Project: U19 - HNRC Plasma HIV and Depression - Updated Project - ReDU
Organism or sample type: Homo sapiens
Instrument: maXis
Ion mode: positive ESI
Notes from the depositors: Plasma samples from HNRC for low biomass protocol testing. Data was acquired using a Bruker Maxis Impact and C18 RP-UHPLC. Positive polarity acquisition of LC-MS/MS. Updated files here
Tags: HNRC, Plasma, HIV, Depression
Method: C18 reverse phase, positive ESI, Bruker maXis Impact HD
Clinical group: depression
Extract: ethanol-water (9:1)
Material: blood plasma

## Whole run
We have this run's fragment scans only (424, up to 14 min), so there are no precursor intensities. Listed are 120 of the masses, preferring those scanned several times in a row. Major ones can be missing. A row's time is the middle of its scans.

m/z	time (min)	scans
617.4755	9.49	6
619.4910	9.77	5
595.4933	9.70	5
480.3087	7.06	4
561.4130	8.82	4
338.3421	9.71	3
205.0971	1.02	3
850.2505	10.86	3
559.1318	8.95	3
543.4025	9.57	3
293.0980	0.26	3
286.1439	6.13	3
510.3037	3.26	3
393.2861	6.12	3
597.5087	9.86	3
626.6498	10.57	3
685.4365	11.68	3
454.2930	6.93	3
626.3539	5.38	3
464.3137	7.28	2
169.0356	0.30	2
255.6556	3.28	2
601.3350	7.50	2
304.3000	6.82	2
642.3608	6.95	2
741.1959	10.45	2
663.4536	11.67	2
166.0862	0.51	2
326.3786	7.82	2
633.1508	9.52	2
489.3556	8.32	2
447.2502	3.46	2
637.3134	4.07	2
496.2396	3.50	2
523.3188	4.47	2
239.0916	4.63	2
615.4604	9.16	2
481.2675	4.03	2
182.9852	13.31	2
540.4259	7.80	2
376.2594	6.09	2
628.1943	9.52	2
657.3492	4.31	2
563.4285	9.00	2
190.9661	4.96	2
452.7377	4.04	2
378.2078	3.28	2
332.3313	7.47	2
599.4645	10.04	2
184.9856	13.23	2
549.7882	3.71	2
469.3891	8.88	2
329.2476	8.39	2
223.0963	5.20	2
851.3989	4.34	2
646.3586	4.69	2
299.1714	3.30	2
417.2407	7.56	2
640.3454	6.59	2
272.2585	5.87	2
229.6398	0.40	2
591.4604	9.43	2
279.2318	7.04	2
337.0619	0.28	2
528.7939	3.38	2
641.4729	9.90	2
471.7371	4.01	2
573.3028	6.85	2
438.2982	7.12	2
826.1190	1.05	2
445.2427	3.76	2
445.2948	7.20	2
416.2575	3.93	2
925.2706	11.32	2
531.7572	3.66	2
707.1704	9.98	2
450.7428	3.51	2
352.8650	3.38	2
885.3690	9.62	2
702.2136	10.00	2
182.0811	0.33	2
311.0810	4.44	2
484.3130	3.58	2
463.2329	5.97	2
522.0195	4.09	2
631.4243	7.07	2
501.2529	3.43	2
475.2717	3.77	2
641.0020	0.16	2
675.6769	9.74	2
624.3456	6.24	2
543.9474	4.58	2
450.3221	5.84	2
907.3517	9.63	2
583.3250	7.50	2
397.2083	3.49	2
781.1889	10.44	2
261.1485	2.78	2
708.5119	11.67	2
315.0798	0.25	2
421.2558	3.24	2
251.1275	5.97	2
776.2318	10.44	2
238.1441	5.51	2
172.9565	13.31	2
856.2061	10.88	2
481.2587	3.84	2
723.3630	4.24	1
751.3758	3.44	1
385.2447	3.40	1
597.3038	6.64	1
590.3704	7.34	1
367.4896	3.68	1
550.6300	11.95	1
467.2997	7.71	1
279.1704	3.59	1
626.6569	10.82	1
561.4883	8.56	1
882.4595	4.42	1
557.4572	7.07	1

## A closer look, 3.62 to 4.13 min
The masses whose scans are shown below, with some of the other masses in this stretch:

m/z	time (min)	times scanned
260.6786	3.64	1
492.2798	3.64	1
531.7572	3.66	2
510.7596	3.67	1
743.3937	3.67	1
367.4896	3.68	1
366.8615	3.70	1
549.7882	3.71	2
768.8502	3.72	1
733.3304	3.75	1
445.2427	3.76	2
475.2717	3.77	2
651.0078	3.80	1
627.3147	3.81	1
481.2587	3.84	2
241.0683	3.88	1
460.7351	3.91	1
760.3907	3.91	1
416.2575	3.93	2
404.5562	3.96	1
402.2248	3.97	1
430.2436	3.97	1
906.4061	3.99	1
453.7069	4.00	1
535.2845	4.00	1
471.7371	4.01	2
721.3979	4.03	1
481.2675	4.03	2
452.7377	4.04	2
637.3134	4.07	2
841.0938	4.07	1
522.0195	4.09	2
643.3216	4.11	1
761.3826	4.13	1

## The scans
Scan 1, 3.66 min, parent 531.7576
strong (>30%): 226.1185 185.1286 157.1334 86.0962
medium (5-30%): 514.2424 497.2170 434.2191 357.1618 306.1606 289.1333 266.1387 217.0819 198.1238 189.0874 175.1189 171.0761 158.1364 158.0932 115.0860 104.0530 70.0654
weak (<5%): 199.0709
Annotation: Small ions: 171.0761 C7H11N2O3+, 157.1334 C8H17N2O+, 115.0860 C5H11N2O+, 86.0962 C5H12N+, 70.0654 C4H8N+. Often a marker: 86.0962 (leucine or isoleucine immonium); isomers are possible. Formula: undetermined. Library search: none.

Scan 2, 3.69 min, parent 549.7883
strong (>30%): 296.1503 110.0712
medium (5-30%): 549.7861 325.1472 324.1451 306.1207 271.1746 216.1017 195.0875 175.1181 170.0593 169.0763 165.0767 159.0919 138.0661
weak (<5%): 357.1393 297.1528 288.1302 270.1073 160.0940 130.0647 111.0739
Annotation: Small ions: 159.0919 C10H11N2+, 138.0661 C6H8N3O+, 110.0712 C5H8N3+. Often a marker: 159.0919 (tryptophan immonium), 110.0712 (histidine immonium); isomers are possible. Formula: undetermined. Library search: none.

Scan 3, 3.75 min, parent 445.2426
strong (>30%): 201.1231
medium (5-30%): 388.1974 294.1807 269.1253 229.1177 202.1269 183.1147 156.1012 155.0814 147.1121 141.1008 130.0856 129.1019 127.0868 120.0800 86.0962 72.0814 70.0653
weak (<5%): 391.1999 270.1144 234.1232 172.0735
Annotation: Small ions: 155.0814 C7H11N2O2+, 129.1019 C6H13N2O+, 127.0868 C6H11N2O+, 86.0962 C5H12N+, 72.0814 C4H10N+, 70.0653 C4H8N+. Formula: undetermined. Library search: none.

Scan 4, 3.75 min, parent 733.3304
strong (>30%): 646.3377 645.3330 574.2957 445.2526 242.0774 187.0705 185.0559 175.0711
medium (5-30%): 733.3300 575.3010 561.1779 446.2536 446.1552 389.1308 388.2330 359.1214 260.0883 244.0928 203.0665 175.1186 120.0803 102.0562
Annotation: Small ions: 120.0803 C8H10N+. Formula: undetermined. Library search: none.

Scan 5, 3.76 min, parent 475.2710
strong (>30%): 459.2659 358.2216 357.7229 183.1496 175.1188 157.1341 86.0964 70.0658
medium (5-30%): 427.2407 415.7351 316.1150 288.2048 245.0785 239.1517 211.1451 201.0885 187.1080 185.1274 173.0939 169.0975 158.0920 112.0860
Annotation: Tentative composition C28H35N4O3+. The call may need more than this one scan.
Peak formulas, by exact mass:
  70.0658 = C4H8N+
  86.0964 = C5H12N+
  112.0860 = C5H10N3+
  157.1341 = C8H17N2O+
  158.0920 = C6H12N3O2+
  169.0975 = C8H13N2O2+
  173.0939 = C10H11N3+•
  175.1188 = C6H15N4O2+
  183.1496 = C10H19N2O+
  185.1274 = C9H17N2O2+
  187.1080 = C8H15N2O3+
  239.1517 = C13H21NO3+•

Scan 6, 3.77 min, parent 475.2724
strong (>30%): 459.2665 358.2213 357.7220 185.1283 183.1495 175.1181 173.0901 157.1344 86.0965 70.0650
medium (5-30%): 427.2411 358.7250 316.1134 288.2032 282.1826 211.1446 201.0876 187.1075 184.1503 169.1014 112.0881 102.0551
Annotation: Small ions: 169.1014 C13H13+, 102.0551 C4H8NO2+, 86.0965 C5H12N+, 70.0650 C4H8N+. Often a marker: 86.0965 (leucine or isoleucine immonium), 70.0650 (proline immonium); isomers are possible. Formula: undetermined. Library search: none.

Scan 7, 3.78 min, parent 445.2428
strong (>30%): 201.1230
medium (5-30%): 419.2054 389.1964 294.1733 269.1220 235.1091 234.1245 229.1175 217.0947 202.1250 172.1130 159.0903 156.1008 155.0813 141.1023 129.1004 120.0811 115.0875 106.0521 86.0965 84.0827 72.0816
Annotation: Small ions: 155.0813 C7H11N2O2+, 141.1023 C7H13N2O+, 120.0811 C8H10N+, 86.0965 C5H12N+. Often a marker: 86.0965 (leucine or isoleucine immonium); isomers are possible. Formula: undetermined. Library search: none.

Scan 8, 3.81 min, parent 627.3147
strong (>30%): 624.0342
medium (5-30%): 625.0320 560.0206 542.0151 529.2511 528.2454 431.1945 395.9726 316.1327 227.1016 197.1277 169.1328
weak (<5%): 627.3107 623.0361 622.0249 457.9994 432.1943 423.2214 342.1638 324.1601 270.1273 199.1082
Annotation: Likely formula C31H42N6O8 ([M+H]+, ion C31H43N6O8+). Some main peaks are unassigned, so the spectrum may be mixed.

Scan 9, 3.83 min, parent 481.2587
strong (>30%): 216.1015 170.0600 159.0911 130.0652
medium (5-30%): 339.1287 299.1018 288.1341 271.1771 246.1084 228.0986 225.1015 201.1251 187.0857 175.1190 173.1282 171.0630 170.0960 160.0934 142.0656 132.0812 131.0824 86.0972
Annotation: Small ions: 173.1282 C8H17N2O2+, 170.0960 C12H12N+, 159.0911 C10H11N2+, 142.0656 C10H8N+, 132.0812 C9H10N+, 130.0652 C9H8N+. Often a marker: 159.0911 (tryptophan immonium), 130.0652 (indole methylene); isomers are possible. Formula: undetermined. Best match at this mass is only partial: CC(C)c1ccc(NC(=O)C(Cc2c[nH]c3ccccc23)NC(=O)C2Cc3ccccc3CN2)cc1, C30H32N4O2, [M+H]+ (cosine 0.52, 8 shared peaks).

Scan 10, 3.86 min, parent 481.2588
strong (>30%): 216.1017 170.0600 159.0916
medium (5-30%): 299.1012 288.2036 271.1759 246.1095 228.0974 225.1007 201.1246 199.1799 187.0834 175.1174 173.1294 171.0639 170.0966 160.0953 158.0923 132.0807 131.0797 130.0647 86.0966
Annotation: Small ions: 170.0966 C12H12N+, 159.0916 C10H11N2+, 158.0923 C6H12N3O2+, 132.0807 C9H10N+, 130.0647 C9H8N+, 86.0966 C5H12N+. Often a marker: 159.0916 (tryptophan immonium), 130.0647 (indole methylene); isomers are possible. Formula: undetermined. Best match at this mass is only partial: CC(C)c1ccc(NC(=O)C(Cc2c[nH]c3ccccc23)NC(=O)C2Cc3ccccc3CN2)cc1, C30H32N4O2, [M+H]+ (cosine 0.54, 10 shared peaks).

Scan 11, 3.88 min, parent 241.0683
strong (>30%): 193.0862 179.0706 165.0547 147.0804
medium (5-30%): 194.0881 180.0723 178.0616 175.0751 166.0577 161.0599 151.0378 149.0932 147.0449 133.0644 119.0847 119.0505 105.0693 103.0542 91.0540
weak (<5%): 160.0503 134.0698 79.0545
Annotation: Small ions: 105.0693 C8H9+, 103.0542 C8H7+, 91.0540 C7H7+. Often a marker: 91.0540 (benzyl or tropylium); isomers are possible. Formula: undetermined. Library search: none.

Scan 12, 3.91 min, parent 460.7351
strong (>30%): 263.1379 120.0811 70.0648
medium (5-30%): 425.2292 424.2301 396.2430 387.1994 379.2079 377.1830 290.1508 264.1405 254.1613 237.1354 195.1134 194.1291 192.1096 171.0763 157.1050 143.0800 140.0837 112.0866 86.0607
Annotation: Small ions: 171.0763 C7H11N2O3+, 120.0811 C8H10N+, 112.0866 C5H10N3+, 70.0648 C4H8N+. Often a marker: 120.0811 (phenylalanine immonium), 70.0648 (proline immonium); isomers are possible. Formula: undetermined. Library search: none.

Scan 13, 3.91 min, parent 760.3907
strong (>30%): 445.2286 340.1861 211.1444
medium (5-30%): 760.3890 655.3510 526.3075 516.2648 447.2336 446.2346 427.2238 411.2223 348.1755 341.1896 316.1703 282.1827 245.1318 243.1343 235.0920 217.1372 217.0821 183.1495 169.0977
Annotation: Likely formula C33H57N7O11S ([M+H]+, ion C33H58N7O11S+). Likely class: Polypeptides.
Peak formulas, by exact mass:
  169.0977 = C8H13N2O2+
  183.1495 = C10H19N2O+
  211.1444 = C11H19N2O2+
  217.0821 = C8H13N2O5+
  217.1372 = C10H21N2OS+
  235.0920 = C8H15N2O6+
  340.1861 = C16H26N3O5+
  445.2286 = C19H33N4O8+
  655.3510 = C30H51N6O8S+
  760.3890 = C33H58N7O11S+ (precursor)

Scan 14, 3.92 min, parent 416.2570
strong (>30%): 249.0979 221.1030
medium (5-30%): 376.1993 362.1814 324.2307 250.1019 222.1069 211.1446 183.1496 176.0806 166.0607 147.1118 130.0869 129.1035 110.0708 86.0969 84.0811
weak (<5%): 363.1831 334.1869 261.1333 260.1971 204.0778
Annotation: Small ions: 110.0708 C5H8N3+, 86.0969 C5H12N+, 84.0811 C5H10N+. Often a marker: 110.0708 (histidine immonium); isomers are possible. Formula: undetermined. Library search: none.

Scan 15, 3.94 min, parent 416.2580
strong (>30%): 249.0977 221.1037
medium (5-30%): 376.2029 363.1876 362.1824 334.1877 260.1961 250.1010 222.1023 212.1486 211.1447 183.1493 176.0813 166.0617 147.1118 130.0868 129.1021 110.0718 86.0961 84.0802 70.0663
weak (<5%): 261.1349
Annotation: Small ions: 130.0868 C6H12NO2+, 129.1021 C6H13N2O+, 86.0961 C5H12N+, 84.0802 C5H10N+. Often a marker: 86.0961 (leucine or isoleucine immonium); isomers are possible. Formula: undetermined. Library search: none.

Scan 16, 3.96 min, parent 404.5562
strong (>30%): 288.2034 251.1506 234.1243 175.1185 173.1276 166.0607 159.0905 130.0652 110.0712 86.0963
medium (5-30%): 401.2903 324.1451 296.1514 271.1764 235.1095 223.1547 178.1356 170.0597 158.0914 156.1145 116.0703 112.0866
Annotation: Small ions: 130.0652 C9H8N+, 116.0703 C5H10NO2+, 112.0866 C5H10N3+, 110.0712 C5H8N3+, 86.0963 C5H12N+. Often a marker: 130.0652 (indole methylene), 110.0712 (histidine immonium), 86.0963 (leucine or isoleucine immonium); isomers are possible. Formula: undetermined. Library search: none.

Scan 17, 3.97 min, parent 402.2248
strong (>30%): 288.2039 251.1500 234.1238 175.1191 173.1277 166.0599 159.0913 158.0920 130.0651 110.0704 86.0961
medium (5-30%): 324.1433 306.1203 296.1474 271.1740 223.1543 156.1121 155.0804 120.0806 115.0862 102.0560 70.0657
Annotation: Small ions: 159.0913 C10H11N2+, 158.0920 C6H12N3O2+, 130.0651 C9H8N+, 120.0806 C8H10N+, 115.0862 C5H11N2O+, 86.0961 C5H12N+, 70.0657 C4H8N+. Often a marker: 159.0913 (tryptophan immonium), 130.0651 (indole methylene), 120.0806 (phenylalanine immonium); isomers are possible. Formula: undetermined. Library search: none.

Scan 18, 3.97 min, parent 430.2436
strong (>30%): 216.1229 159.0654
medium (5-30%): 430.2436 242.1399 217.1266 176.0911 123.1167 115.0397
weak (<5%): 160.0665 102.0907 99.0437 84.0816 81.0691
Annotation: [M+H]+ of C21H35NO8, probably COC(=O)CCC(=O)OCCN1C(C)(C)CC(OC(=O)CCC(=O)OC)CC1(C)C.
Possible structures for C21H35NO8 [M+H]+ (probability):
  COC(=O)CCC(=O)OCCN1C(C)(C)CC(OC(=O)CCC(=O)OC)CC1(C)C 0.78
  none of these 0.22
Peak formulas, by exact mass:
  102.0907 = C5H12NO+
  115.0397 = C5H7O3+ (piece *C(=O)CCC(=O)OC)
  123.1167 = C9H15+
  159.0654 = C7H11O4+ (piece *CCOC(=O)CCC(=O)OC)
  176.0911 = C7H14NO4+
  216.1229 = C10H18NO4+
  430.2436 = C21H36NO8+ (precursor)

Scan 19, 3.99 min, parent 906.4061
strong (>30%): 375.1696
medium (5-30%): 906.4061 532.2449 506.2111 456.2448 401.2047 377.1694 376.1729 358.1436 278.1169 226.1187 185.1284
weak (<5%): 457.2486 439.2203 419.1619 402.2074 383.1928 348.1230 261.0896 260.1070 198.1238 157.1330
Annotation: [M+H]+ of C37H63N9O13S2; a weak lead is CSCCC(NC(=O)C(CCC(N)=O)NC(=O)C1CCCN1C(=O)C(CCSC)NC(=O)C(CC(=O)O)NC(=O)C(NC(=O)C(CC(C)C)NC(=O)C(C)N)C(C)O)C(=O)O or something close to it.
Possible structures for C37H63N9O13S2 [M+H]+ (probability):
  CSCCC(NC(=O)C(CCC(N)=O)NC(=O)C1CCCN1C(=O)C(CCSC)NC(=O)C(CC(=O)O)NC(=O)C(NC(=O)C(CC(C)C)NC(=O)C(C)N)C(C)O)C(=O)O 0.40
  CSCCC(NC(=O)C(CCC(N)=O)NC(=O)C1CCCN1C(=O)C(CCSC)NC(=O)C(CC(=O)O)NC(=O)C(NC(=O)C(C)NC(=O)C(N)CC(C)C)C(C)O)C(=O)O (in silico) 0.03
  none of these 0.57
Peak formulas, by exact mass:
  157.1330 = C8H17N2O+
  185.1284 = C9H17N2O2+
  906.4061 = C37H64N9O13S2+ (precursor)

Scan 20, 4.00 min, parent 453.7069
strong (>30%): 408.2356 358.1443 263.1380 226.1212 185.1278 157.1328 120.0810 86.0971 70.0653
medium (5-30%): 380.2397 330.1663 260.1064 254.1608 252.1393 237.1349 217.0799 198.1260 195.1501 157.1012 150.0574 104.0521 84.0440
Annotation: Small ions: 157.1012 C12H13+, 120.0810 C8H10N+, 84.0440 C4H6NO+, 70.0653 C4H8N+. Often a marker: 120.0810 (phenylalanine immonium), 84.0440 (glutamate or glutamine fragment), 70.0653 (proline immonium); isomers are possible. Formula: undetermined. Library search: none.

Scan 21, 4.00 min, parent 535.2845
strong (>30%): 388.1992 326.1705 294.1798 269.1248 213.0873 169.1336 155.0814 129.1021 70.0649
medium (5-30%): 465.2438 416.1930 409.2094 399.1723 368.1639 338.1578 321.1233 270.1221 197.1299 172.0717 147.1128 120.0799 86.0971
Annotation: Small ions: 172.0717 C6H10N3O3+, 169.1336 C9H17N2O+, 155.0814 C7H11N2O2+, 147.1128 C6H15N2O2+, 129.1021 C6H13N2O+, 70.0649 C4H8N+. Often a marker: 70.0649 (proline immonium); isomers are possible. Formula: undetermined. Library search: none.

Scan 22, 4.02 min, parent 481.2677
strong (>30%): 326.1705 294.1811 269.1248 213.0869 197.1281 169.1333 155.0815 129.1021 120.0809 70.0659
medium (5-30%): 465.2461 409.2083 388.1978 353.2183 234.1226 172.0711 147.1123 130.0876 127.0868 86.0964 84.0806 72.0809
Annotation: Small ions: 172.0711 C6H10N3O3+, 169.1333 C9H17N2O+, 155.0815 C7H11N2O2+, 147.1123 C6H15N2O2+, 129.1021 C6H13N2O+, 127.0868 C6H11N2O+, 120.0809 C8H10N+, 86.0964 C5H12N+, 84.0806 C5H10N+, 72.0809 C4H10N+. Often a marker: 120.0809 (phenylalanine immonium), 86.0964 (leucine or isoleucine immonium), 84.0806 (lysine or pipecolate immonium); isomers are possible. Formula: undetermined. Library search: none.

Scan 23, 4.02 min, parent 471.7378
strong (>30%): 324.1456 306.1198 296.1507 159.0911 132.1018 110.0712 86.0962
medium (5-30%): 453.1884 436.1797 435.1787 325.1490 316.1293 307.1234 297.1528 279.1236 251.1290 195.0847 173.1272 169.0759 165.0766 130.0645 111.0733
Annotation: Small ions: 159.0911 C10H11N2+, 132.1018 C6H14NO2+, 130.0645 C9H8N+, 110.0712 C5H8N3+, 86.0962 C5H12N+. Often a marker: 159.0911 (tryptophan immonium), 110.0712 (histidine immonium), 86.0962 (leucine or isoleucine immonium); isomers are possible. Formula: undetermined. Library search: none.

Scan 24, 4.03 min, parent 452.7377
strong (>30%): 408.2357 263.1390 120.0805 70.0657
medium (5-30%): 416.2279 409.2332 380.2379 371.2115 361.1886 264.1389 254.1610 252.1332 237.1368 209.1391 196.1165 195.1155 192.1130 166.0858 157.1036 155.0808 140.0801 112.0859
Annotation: Small ions: 120.0805 C8H10N+, 70.0657 C4H8N+. Often a marker: 120.0805 (phenylalanine immonium), 70.0657 (proline immonium); isomers are possible. Formula: undetermined. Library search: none.

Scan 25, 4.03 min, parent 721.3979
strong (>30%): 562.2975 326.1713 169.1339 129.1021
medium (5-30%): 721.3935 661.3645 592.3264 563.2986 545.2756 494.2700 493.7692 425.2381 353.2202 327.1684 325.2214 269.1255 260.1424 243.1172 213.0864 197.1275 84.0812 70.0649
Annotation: Formula C41H49FN8O3 ([M+H]+), rings plus double bonds: 21. No structure assigned.
Peak formulas, by exact mass:
  70.0649 = C4H8N+
  84.0812 = C5H10N+
  129.1021 = C6H13N2O+
  169.1339 = C9H17N2O+
  213.0864 = C7H11N5O3+•
  260.1424 = C19H18N+
  269.1255 = C12H13N8+
  325.2214 = C14H27N7O2+•
  326.1713 = C16H20N7O+
  425.2381 = C29H30FN2+
  545.2756 = C32H33N8O+
  661.3645 = C40H46FN6O2+
  721.3935 = C41H50FN8O3+ (precursor)

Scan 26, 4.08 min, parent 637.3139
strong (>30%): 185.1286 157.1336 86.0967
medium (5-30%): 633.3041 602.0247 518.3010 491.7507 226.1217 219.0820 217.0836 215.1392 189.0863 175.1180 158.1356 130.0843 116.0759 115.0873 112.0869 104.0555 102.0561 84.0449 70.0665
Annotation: Small ions: 157.1336 C8H17N2O+, 112.0869 C5H10N3+, 86.0967 C5H12N+, 84.0449 C4H6NO+. Often a marker: 86.0967 (leucine or isoleucine immonium); isomers are possible. Formula: undetermined. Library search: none.

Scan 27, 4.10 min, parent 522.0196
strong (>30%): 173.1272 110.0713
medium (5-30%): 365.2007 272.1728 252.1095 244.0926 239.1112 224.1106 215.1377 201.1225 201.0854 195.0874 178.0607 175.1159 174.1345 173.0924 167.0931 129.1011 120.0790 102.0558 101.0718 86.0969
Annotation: Small ions: 174.1345 C6H16N5O+, 173.0924 C7H13N2O3+, 110.0713 C5H8N3+, 86.0969 C5H12N+. Often a marker: 110.0713 (histidine immonium), 86.0969 (leucine or isoleucine immonium); isomers are possible. Formula: undetermined. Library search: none.

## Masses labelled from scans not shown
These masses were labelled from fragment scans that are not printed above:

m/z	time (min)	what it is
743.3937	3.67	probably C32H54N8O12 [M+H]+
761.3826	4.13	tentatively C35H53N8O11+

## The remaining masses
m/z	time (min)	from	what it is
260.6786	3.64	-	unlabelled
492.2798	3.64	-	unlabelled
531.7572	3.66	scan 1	unlabelled
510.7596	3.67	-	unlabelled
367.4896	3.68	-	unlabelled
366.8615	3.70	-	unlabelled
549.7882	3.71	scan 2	unlabelled
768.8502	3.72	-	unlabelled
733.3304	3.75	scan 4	unlabelled
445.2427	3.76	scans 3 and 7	unlabelled
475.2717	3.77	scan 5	tentatively C28H35N4O3+
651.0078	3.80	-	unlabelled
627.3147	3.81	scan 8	probably C31H42N6O8 [M+H]+ (the spectrum may be mixed)
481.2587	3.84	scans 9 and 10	unlabelled
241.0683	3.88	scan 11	unlabelled
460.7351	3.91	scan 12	unlabelled
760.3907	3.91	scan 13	probably C33H57N7O11S [M+H]+
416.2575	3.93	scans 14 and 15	unlabelled
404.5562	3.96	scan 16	unlabelled
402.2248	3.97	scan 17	unlabelled
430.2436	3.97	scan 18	likely COC(=O)CCC(=O)OCCN1C(C)(C)CC(OC(=O)CCC(=O)OC)CC1(C)C, C21H35NO8 [M+H]+, usually a lab contaminant
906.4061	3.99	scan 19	tentatively CSCCC(NC(=O)C(CCC(N)=O)NC(=O)C1CCCN1C(=O)C(CCSC)NC(=O)C(CC(=O)O)NC(=O)C(NC(=O)C(CC(C)C)NC(=O)C(C)N)C(C)O)C(=O)O or an isomer, C37H63N9O13S2 [M+H]+
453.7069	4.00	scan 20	unlabelled
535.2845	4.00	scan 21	unlabelled
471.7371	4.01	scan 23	unlabelled
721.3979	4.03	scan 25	probably C41H49FN8O3 [M+H]+
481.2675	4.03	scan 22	unlabelled
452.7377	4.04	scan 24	unlabelled
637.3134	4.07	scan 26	unlabelled
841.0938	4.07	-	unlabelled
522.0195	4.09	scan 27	unlabelled
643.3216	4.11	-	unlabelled